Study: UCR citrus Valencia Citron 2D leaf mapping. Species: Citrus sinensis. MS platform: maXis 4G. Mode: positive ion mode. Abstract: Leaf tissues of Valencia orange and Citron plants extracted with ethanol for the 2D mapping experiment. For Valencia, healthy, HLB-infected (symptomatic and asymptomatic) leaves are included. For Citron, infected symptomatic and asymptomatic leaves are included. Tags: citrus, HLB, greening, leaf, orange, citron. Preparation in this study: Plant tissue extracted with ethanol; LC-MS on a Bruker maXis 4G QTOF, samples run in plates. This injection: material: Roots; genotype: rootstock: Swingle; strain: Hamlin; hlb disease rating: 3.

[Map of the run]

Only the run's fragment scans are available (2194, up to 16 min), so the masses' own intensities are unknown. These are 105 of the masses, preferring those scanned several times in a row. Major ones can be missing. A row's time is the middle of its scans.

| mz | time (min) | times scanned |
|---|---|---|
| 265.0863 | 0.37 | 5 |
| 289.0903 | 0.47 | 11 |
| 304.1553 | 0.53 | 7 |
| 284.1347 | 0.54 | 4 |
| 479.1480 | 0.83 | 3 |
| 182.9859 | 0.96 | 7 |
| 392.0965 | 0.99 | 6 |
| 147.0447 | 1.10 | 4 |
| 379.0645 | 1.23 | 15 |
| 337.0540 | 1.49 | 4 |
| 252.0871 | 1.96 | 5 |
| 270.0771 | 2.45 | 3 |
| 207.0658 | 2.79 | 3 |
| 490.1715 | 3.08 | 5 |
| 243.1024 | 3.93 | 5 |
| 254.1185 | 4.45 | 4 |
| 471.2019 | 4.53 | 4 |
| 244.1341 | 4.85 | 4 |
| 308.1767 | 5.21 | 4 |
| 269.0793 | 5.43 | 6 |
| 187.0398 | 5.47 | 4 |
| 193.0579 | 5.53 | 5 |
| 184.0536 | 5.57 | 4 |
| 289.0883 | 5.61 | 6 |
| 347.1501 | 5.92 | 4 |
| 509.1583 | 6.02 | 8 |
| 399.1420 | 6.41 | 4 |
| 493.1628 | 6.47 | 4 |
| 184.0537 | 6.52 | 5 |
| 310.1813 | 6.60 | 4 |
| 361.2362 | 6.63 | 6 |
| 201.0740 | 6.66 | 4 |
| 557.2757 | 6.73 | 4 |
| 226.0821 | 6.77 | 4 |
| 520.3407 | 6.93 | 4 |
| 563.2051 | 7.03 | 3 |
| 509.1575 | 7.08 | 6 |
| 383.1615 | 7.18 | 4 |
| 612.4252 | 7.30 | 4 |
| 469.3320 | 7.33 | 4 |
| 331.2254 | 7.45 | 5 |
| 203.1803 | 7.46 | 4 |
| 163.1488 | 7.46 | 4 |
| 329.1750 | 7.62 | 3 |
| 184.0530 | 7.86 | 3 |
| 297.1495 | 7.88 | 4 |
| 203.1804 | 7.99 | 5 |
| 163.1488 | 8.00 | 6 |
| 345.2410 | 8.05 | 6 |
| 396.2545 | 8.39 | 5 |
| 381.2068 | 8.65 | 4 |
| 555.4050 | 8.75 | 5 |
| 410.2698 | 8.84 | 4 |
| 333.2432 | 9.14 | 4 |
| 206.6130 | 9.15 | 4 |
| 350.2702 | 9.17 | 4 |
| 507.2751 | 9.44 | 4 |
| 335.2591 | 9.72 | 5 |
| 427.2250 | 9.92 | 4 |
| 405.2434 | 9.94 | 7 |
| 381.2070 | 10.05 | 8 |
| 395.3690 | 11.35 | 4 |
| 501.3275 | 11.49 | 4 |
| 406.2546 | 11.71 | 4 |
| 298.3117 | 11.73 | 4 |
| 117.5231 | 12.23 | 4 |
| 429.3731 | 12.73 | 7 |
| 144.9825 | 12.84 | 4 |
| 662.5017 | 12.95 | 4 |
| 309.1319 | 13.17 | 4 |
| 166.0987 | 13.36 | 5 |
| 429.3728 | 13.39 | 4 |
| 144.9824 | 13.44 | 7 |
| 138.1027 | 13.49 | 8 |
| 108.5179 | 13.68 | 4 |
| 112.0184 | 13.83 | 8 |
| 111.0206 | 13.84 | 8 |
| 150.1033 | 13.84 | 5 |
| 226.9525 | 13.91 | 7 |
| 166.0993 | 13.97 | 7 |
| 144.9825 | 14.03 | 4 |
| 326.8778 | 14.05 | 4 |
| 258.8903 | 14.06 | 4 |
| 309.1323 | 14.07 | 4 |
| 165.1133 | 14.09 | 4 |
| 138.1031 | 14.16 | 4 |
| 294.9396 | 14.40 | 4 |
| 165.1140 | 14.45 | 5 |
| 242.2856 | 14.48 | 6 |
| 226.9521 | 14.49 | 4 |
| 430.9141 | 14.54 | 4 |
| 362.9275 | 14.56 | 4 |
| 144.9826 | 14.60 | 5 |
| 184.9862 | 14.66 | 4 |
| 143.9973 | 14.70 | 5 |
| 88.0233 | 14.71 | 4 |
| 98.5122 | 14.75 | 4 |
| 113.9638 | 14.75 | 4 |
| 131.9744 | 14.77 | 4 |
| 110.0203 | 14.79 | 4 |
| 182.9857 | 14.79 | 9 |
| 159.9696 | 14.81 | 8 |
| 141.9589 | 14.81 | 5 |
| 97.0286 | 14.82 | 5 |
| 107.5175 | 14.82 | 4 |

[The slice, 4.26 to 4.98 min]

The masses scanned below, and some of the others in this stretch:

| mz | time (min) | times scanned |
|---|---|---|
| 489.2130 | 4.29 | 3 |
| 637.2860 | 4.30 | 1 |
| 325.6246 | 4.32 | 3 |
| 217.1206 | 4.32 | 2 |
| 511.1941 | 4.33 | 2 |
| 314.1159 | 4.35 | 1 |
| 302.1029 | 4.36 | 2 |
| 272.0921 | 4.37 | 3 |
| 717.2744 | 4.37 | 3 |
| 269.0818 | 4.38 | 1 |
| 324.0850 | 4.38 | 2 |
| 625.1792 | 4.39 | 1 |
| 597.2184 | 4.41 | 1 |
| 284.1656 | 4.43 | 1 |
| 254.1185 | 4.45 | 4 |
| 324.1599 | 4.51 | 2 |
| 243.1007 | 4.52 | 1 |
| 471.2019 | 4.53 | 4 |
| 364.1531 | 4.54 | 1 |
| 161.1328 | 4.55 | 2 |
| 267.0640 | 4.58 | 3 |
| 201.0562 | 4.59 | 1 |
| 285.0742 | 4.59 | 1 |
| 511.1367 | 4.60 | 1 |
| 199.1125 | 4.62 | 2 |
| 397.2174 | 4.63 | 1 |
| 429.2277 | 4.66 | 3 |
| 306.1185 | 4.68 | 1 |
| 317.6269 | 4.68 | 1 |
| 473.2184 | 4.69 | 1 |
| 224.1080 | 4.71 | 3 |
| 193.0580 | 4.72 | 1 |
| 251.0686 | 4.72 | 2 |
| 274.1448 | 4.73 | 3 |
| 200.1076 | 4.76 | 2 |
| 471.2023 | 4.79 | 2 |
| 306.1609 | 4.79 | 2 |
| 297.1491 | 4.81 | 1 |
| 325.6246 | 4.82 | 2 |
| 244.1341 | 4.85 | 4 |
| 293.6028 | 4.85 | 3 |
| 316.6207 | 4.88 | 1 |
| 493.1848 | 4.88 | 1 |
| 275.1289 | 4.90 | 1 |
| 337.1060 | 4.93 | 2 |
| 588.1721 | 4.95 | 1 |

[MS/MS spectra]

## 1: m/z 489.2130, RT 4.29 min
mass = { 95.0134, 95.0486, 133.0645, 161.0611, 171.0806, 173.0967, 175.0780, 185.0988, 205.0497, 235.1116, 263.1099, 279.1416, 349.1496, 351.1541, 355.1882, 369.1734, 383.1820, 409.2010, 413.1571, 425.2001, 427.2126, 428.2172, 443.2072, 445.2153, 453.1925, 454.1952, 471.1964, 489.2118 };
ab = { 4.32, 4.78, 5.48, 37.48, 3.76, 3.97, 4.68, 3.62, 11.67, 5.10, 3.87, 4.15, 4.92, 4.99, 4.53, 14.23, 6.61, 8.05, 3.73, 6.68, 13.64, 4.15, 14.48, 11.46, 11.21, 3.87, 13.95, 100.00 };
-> Likely formula C26H32O9 ([M+H]+, ion C26H33O9+).
Fragment ions: m/z 489.2118 precursor; m/z 453.1925 C26H29O7+; m/z 443.2072 C25H31O7+; m/z 427.2126 C25H31O6+; m/z 425.2001 C25H29O6+; m/z 413.1571 C23H25O7+; m/z 409.2010 C25H29O5+; m/z 369.1734 C22H25O5+; m/z 355.1882 C22H27O4+; m/z 349.1496 C15H25O9+; m/z 235.1116 C17H15O+; m/z 205.0497 C11H9O4+; m/z 173.0967 C12H13O+; m/z 171.0806 C12H11O+; m/z 161.0611 C10H9O2+; m/z 133.0645 C9H9O+; m/z 95.0486 C6H7O+; m/z 95.0134 C5H3O2+

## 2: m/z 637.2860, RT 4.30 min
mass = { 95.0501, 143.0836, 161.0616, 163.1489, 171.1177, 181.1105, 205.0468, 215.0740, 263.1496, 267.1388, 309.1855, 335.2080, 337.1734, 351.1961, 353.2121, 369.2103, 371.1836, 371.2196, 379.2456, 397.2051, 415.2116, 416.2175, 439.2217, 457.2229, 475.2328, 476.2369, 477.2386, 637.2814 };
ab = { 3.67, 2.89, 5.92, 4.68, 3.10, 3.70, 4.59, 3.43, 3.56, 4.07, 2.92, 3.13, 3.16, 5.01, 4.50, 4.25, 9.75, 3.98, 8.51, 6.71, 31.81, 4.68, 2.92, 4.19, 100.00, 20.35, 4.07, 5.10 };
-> Likely formula C32H44O13 ([M+H]+, ion C32H45O13+).
Fragment ions: m/z 637.2814 precursor; m/z 475.2328 C26H35O8+; m/z 457.2229 C26H33O7+; m/z 415.2116 C24H31O6+; m/z 371.1836 C22H27O5+; m/z 353.2121 C23H29O3+; m/z 351.1961 C23H27O3+; m/z 267.1388 C18H19O2+; m/z 163.1489 C12H19+

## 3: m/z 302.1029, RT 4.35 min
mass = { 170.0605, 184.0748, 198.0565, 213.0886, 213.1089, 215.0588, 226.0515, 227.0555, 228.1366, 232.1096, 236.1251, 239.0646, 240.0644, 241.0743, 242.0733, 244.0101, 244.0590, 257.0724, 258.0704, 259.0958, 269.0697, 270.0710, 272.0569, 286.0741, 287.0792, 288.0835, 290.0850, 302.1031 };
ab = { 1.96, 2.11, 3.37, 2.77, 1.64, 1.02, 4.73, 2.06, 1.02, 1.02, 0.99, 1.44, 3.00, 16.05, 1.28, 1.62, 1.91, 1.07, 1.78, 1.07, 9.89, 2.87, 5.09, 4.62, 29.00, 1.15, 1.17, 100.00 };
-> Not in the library, but it fragments like 2-hydroxy-1,3-dimethoxy-10-methylacridin-9-one (COc1cc2c(c(OC)c1O)c(=O)c1ccccc1n2C) offset by +15.9949 = +O. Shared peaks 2, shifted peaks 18. Ion C16H16NO5+, neutral C16H15NO5. The link is tentative.
Fragment ions: m/z 302.1031 precursor; m/z 286.0741 C15H12NO5+; m/z 272.0569 C14H10NO5+; m/z 244.0590 C13H10NO4+; m/z 240.0644 C14H10NO3+; m/z 226.0515 C13H8NO3+; m/z 198.0565 C12H8NO2+; m/z 184.0748 C12H10NO+; m/z 170.0605 C11H8NO+

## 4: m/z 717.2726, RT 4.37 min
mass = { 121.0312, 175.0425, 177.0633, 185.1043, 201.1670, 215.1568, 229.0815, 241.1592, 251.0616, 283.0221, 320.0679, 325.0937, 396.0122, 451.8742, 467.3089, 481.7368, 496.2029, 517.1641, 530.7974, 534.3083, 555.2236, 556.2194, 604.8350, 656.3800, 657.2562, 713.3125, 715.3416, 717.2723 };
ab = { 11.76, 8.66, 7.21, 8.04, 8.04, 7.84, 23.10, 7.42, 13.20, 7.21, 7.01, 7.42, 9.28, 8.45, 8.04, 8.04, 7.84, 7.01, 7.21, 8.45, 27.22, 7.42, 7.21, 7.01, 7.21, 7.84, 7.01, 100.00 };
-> Precursor loses C2H4O2 to 657.2562, C6H10O5 to 555.2236. Formula: undetermined. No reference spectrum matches.

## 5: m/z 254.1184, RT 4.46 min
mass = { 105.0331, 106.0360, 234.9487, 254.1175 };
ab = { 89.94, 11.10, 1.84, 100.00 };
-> Ion formula C16H16NO2+; adduct and structure open.
Fragment ions: m/z 254.1175 precursor; m/z 105.0331 C7H5O+

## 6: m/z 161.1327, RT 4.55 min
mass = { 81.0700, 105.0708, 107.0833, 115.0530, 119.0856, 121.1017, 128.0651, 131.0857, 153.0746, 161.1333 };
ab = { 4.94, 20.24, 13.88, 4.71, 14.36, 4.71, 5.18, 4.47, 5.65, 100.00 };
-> Ion formula C12H17+; adduct and structure open.
Fragment ions: m/z 161.1333 precursor; m/z 131.0857 C10H11+; m/z 121.1017 C9H13+; m/z 119.0856 C9H11+; m/z 105.0708 C8H9+; m/z 81.0700 C6H9+

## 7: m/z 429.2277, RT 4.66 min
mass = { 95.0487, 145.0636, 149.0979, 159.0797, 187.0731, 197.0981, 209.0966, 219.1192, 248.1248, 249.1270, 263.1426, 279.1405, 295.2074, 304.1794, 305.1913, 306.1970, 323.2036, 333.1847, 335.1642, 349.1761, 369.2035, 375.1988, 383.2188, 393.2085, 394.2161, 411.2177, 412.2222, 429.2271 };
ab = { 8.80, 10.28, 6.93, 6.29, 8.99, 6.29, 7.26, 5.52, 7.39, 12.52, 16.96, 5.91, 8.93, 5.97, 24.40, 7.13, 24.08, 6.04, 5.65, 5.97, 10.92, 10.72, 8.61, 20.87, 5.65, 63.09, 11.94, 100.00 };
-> Likely formula C25H32O6 ([M+H]+, ion C25H33O6+).
Fragment ions: m/z 429.2271 precursor; m/z 411.2177 C25H31O5+; m/z 393.2085 C25H29O4+; m/z 375.1988 C25H27O3+; m/z 335.1642 C22H23O3+; m/z 333.1847 C23H25O2+; m/z 323.2036 C22H27O2+; m/z 305.1913 C22H25O+; m/z 295.2074 C21H27O+; m/z 279.1405 C19H19O2+; m/z 263.1426 C19H19O+; m/z 249.1270 C18H17O+; m/z 219.1192 C17H15+; m/z 209.0966 C15H13O+; m/z 197.0981 C14H13O+; m/z 159.0797 C11H11O+; m/z 149.0979 C10H13O+; m/z 95.0487 C6H7O+

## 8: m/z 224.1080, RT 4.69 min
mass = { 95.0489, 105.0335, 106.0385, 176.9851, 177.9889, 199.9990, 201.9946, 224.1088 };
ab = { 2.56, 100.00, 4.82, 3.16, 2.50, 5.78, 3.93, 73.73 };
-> Ion formula C15H14NO+; adduct and structure open. A better scan would help confirm this.
Fragment ions: m/z 224.1088 precursor; m/z 105.0335 C7H5O+

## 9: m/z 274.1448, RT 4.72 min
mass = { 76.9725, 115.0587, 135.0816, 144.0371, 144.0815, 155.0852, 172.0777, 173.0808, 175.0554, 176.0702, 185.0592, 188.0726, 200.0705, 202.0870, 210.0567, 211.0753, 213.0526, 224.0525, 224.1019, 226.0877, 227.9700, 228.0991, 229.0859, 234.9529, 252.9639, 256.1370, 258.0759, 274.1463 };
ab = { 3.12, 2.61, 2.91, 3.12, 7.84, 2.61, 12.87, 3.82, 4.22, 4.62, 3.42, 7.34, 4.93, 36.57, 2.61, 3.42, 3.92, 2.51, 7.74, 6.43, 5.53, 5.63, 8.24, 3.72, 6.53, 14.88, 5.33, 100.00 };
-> Tentative composition C16H20NO3+.
Possible structures (probability): 0.10 Edulinine, COc1c(CC(O)C(C)(C)O)c(=O)n(C)c2ccccc12 as [M+H-H2O]+; 0.05 C=C(C)C(O)Cc1c(OC)c2ccccc2n(C)c1=O as [M+H]+; 0.04 Orijanone, COc1c(CC(=O)C(C)C)c(=O)n(C)c2ccccc12 as [M+H]+; 0.81 not listed
Fragment ions: m/z 274.1463 precursor; m/z 229.0859 C14H13O3+; m/z 226.0877 C14H12NO2+; m/z 211.0753 C14H11O2+; m/z 202.0870 C12H12NO2+; m/z 200.0705 C12H10NO2+; m/z 188.0726 C11H10NO2+; m/z 185.0592 C12H9O2+; m/z 176.0702 C10H10NO2+; m/z 172.0777 C11H10NO+; m/z 155.0852 C12H11+; m/z 144.0815 C10H10N+; m/z 135.0816 C9H11O+

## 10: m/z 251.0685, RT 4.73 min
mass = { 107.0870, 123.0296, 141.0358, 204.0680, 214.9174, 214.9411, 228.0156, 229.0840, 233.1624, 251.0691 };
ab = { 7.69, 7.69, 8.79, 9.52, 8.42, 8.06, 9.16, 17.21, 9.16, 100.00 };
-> Ion formula C14H12NaO3+; adduct and structure open. This ion alone may not settle the call.

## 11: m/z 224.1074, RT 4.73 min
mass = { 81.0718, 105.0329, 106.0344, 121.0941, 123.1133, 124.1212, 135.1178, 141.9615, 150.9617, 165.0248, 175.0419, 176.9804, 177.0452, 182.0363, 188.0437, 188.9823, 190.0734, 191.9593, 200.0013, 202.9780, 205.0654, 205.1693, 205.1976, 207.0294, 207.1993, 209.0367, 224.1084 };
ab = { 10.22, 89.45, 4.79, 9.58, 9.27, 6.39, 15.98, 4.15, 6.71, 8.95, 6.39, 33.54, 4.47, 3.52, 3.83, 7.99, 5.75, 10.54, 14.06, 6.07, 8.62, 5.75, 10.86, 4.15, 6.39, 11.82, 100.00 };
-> Ion formula C15H14NO+; adduct and structure open. A better scan would help confirm this.

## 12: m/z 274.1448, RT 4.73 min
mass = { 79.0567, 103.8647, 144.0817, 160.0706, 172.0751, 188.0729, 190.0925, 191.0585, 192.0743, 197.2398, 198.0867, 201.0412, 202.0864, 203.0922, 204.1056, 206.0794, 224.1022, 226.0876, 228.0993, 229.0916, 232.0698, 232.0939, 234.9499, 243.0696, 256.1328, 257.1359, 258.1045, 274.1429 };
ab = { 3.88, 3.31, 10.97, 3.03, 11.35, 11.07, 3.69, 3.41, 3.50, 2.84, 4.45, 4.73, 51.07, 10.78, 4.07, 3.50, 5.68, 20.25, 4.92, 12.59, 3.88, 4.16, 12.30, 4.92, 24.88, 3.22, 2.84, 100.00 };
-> Tentative composition C16H20NO3+.
Possible structures (probability): 0.09 Edulinine, COc1c(CC(O)C(C)(C)O)c(=O)n(C)c2ccccc12 as [M+H-H2O]+; 0.05 Orijanone, COc1c(CC(=O)C(C)C)c(=O)n(C)c2ccccc12 as [M+H]+; 0.86 not listed
Fragment ions: m/z 274.1429 precursor; m/z 256.1328 C16H18NO2+; m/z 226.0876 C14H12NO2+; m/z 202.0864 C12H12NO2+; m/z 172.0751 C11H10NO+; m/z 144.0817 C10H10N+

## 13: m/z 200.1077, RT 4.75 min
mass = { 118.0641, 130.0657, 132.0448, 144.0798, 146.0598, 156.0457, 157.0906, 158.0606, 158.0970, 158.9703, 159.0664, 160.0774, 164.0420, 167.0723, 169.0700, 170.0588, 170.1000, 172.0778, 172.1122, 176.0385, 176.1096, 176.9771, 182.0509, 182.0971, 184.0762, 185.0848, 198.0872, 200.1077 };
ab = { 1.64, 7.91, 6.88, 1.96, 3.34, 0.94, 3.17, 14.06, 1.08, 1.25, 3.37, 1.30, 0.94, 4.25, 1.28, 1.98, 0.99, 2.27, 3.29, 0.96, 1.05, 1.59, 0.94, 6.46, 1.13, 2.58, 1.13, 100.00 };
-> Likely formula C13H13NO ([M+H]+, ion C13H14NO+).
Possible structures for C13H13NO [M+H]+ (probability): 0.18 3-(3'-Methyl-2'-butenylidene)-2-indolinone, CC(C)=CC=C1C(=O)Nc2ccccc21; 0.14 2-(3-methylbut-2-enylidene)-1H-indol-3-one, CC(C)=CC=C1Nc2ccccc2C1=O; 0.06 7,7-dimethyl-1H-pyrano[2,3-g]indole, CC1(C)C=Cc2c(ccc3cc[nH]c23)O1; 0.62 not listed
Fragment ions: m/z 200.1077 precursor; m/z 184.0762 C12H10NO+; m/z 182.0971 C13H12N+; m/z 172.1122 C12H14N+; m/z 160.0774 C10H10NO+; m/z 158.0970 C11H12N+; m/z 158.0606 C10H8NO+; m/z 156.0457 C10H6NO+; m/z 146.0598 C9H8NO+; m/z 144.0798 C10H10N+; m/z 132.0448 C8H6NO+; m/z 130.0657 C9H8N+; m/z 118.0641 C8H8N+

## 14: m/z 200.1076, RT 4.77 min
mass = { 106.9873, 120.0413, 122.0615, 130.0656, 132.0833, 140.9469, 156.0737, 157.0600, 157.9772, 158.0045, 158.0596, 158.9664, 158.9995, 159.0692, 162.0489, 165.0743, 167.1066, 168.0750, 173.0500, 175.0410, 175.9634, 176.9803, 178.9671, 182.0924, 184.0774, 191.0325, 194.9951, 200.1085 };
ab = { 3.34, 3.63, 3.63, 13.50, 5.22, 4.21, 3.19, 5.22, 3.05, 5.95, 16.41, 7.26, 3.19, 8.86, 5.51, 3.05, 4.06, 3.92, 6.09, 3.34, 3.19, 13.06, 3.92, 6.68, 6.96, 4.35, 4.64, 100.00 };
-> Likely formula C13H13NO ([M+H]+, ion C13H14NO+).

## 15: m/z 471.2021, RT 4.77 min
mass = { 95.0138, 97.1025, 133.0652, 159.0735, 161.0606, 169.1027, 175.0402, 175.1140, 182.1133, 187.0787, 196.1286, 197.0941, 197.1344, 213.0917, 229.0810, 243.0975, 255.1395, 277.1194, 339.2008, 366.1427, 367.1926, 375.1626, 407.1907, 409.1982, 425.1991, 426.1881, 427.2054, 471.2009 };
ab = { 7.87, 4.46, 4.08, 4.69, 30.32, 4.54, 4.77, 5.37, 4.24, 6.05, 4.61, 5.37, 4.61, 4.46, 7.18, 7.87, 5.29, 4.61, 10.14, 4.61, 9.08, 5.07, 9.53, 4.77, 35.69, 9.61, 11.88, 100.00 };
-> [M+H]+ of C26H30O8; probably Limonin, CC1(C)OC2CC(=O)OCC23C1CC(=O)C1(C)C3CCC2(C)C(c3ccoc3)OC(=O)C3OC321 or a near isomer.
Possible structures for C26H30O8 [M+H]+ (probability): 0.34 Limonin, CC1(C)OC2CC(=O)OCC23C1CC(=O)C1(C)C3CCC2(C)C(c3ccoc3)OC(=O)C3OC321; 0.20 CC1(C)OC2CC(=O)OCC23C1CC(=O)C1(C)C3CCC2(C)C(c3ccco3)OC(=O)C3OC321; 0.08 CC1(O)CC2CC(=O)OCC23C1CC(=O)C1(C)C3CCC2(C)C(c3ccoc3)OC(=O)C3OC321; 0.05 CC1(C)OC2CCC(=O)OC23C1CC(=O)C1(C)C3CCC2(C)C(c3ccoc3)OC(=O)C3OC321; 0.03 CC1(C)OC2CC(=O)OCC23C1C(=O)CC1(C)C3CCC2(C)C(c3ccoc3)OC(=O)C3OC321; 0.30 not listed
Fragment ions: m/z 471.2009 precursor; m/z 425.1991 C25H29O6+; m/z 409.1982 C25H29O5+; m/z 375.1626 C24H23O4+; m/z 367.1926 C23H27O4+; m/z 255.1395 C17H19O2+; m/z 213.0917 C14H13O2+; m/z 197.1344 C15H17+; m/z 175.0402 C10H7O3+; m/z 169.1027 C13H13+; m/z 161.0606 C10H9O2+; m/z 133.0652 C9H9O+; m/z 97.1025 C7H13+; m/z 95.0138 C5H3O2+

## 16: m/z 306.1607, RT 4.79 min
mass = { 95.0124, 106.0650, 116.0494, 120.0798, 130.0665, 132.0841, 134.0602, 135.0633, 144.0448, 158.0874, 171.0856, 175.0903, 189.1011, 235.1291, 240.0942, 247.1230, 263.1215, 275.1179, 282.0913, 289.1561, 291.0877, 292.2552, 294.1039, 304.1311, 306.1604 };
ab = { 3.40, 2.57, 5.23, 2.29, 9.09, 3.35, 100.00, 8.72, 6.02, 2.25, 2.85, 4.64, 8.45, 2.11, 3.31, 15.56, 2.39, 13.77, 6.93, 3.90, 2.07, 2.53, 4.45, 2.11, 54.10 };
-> Likely formula C19H19N3O ([M+H]+, ion C19H20N3O+).
Fragment ions: m/z 306.1604 precursor; m/z 275.1179 C18H15N2O+; m/z 247.1230 C17H15N2+; m/z 189.1011 C11H13N2O+; m/z 144.0448 C9H6NO+; m/z 134.0602 C8H8NO+; m/z 130.0665 C9H8N+; m/z 116.0494 C8H6N+

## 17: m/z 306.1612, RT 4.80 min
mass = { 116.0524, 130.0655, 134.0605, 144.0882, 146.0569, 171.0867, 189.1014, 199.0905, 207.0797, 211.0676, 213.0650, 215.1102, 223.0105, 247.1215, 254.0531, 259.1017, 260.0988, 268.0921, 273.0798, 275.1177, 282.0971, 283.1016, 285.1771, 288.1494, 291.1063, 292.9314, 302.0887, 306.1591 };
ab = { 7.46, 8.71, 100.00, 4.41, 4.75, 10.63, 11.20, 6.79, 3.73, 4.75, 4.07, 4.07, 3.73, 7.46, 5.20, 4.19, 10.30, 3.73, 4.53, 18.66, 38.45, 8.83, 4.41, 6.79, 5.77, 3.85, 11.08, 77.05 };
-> Likely formula C19H19N3O ([M+H]+, ion C19H20N3O+). A better scan would help confirm this.
Fragment ions: m/z 306.1591 precursor; m/z 288.1494 C19H18N3+; m/z 275.1177 C18H15N2O+; m/z 247.1215 C17H15N2+; m/z 189.1014 C11H13N2O+; m/z 134.0605 C8H8NO+; m/z 130.0655 C9H8N+

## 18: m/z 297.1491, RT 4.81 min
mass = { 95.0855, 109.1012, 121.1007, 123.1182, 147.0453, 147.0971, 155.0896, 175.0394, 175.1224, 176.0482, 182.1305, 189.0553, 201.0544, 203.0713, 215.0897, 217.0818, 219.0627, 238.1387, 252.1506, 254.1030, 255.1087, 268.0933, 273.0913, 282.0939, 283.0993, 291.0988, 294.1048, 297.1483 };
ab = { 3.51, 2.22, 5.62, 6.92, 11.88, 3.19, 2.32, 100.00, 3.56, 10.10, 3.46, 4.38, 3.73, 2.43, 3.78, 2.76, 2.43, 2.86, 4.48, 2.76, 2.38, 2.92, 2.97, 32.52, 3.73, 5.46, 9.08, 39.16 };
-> Ion formula C19H21O3+; adduct and structure open.
Fragment ions: m/z 297.1483 precursor; m/z 189.0553 C11H9O3+; m/z 175.0394 C10H7O3+; m/z 147.0453 C9H7O2+; m/z 123.1182 C9H15+; m/z 121.1007 C9H13+

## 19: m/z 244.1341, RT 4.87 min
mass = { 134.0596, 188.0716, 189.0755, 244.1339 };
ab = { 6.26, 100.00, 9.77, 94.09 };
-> Likely formula C15H17NO2 ([M+H]+, ion C15H18NO2+). Likely class: Quinolines and derivatives.
Possible structures for C15H17NO2 [M+H]+ (probability): 0.20 Cn1c(=O)c2c(c3ccccc31)OC(C)(C)CC2; 0.80 not listed
Fragment ions: m/z 244.1339 precursor; m/z 188.0716 C11H10NO2+; m/z 134.0596 C8H8NO+

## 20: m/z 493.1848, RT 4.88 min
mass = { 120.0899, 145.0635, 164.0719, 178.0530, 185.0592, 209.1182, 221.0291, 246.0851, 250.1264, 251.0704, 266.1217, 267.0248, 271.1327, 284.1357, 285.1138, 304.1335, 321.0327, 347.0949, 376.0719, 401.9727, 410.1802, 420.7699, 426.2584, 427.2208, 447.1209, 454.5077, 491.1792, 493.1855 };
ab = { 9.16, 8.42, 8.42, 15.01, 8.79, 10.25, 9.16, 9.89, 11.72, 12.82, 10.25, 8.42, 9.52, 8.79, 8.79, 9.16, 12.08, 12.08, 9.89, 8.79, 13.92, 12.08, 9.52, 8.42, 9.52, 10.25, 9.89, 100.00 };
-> Ion formula C26H30NaO8+; adduct and structure open. This ion alone may not settle the call.

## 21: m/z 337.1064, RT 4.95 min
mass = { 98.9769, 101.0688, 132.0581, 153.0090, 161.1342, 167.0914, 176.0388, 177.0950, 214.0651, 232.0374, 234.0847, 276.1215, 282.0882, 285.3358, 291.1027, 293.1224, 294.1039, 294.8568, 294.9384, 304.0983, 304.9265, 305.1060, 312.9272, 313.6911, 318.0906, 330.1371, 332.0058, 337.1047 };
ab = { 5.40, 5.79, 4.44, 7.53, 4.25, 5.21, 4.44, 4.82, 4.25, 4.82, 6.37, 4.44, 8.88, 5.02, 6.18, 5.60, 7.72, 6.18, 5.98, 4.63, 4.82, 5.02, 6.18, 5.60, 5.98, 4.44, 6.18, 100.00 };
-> Tentative composition C18H18NaO5+. This ion alone may not settle the call.

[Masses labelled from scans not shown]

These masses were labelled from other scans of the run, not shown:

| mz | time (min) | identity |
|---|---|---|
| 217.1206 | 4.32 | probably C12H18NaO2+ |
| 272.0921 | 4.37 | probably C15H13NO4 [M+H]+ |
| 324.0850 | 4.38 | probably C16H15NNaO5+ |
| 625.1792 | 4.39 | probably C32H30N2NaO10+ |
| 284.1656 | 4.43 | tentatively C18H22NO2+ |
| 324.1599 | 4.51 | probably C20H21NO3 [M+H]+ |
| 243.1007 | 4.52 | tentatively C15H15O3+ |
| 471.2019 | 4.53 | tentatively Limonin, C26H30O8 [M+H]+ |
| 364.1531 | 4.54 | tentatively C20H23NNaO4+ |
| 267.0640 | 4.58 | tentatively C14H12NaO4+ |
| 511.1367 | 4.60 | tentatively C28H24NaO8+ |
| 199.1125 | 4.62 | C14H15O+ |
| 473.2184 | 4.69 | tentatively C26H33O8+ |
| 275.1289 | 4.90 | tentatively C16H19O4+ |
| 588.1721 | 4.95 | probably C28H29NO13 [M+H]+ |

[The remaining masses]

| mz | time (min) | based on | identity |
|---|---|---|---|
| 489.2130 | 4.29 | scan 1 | probably C26H32O9 [M+H]+ |
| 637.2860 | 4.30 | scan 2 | probably C32H44O13 [M+H]+ |
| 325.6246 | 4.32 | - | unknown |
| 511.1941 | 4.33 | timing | probably [M+Na]+ of the molecule that gives 489.2130 (C26H32O9) |
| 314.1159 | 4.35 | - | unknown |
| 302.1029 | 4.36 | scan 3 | C16H16NO5+ |
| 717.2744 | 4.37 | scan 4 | unknown |
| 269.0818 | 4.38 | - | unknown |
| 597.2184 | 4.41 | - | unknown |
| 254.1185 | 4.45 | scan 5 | C16H16NO2+ |
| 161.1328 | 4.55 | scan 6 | C12H17+ |
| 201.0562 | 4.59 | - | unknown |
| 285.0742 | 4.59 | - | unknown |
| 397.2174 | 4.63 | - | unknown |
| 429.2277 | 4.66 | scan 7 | probably C25H32O6 [M+H]+ |
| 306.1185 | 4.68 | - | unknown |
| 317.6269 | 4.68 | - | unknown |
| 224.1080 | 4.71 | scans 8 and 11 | probably C15H14NO+ |
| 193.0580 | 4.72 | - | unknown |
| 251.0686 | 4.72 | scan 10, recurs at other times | probably C14H12NaO3+ (perhaps background, or a peak's tail) |
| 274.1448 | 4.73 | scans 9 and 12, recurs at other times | tentatively C16H20NO3+ (perhaps background, or a peak's tail) |
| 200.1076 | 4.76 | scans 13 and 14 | probably C13H13NO [M+H]+ |
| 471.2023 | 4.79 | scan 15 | likely Limonin or an isomer, C26H30O8 [M+H]+ |
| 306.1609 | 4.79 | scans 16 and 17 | probably C19H19N3O [M+H]+ |
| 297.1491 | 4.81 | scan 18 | C19H21O3+ |
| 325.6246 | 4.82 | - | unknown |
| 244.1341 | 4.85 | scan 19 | probably C15H17NO2 [M+H]+ |
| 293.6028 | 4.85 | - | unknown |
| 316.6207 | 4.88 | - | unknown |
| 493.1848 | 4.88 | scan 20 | probably C26H30NaO8+ |
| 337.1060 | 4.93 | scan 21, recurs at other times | tentatively C18H18NaO5+ (perhaps background, or a peak's tail) |

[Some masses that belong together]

- At 4.29 min, 2 masses probably come from one molecule, C26H32O9: 489.2130 [M+H]+ and 511.1941 [M+Na]+.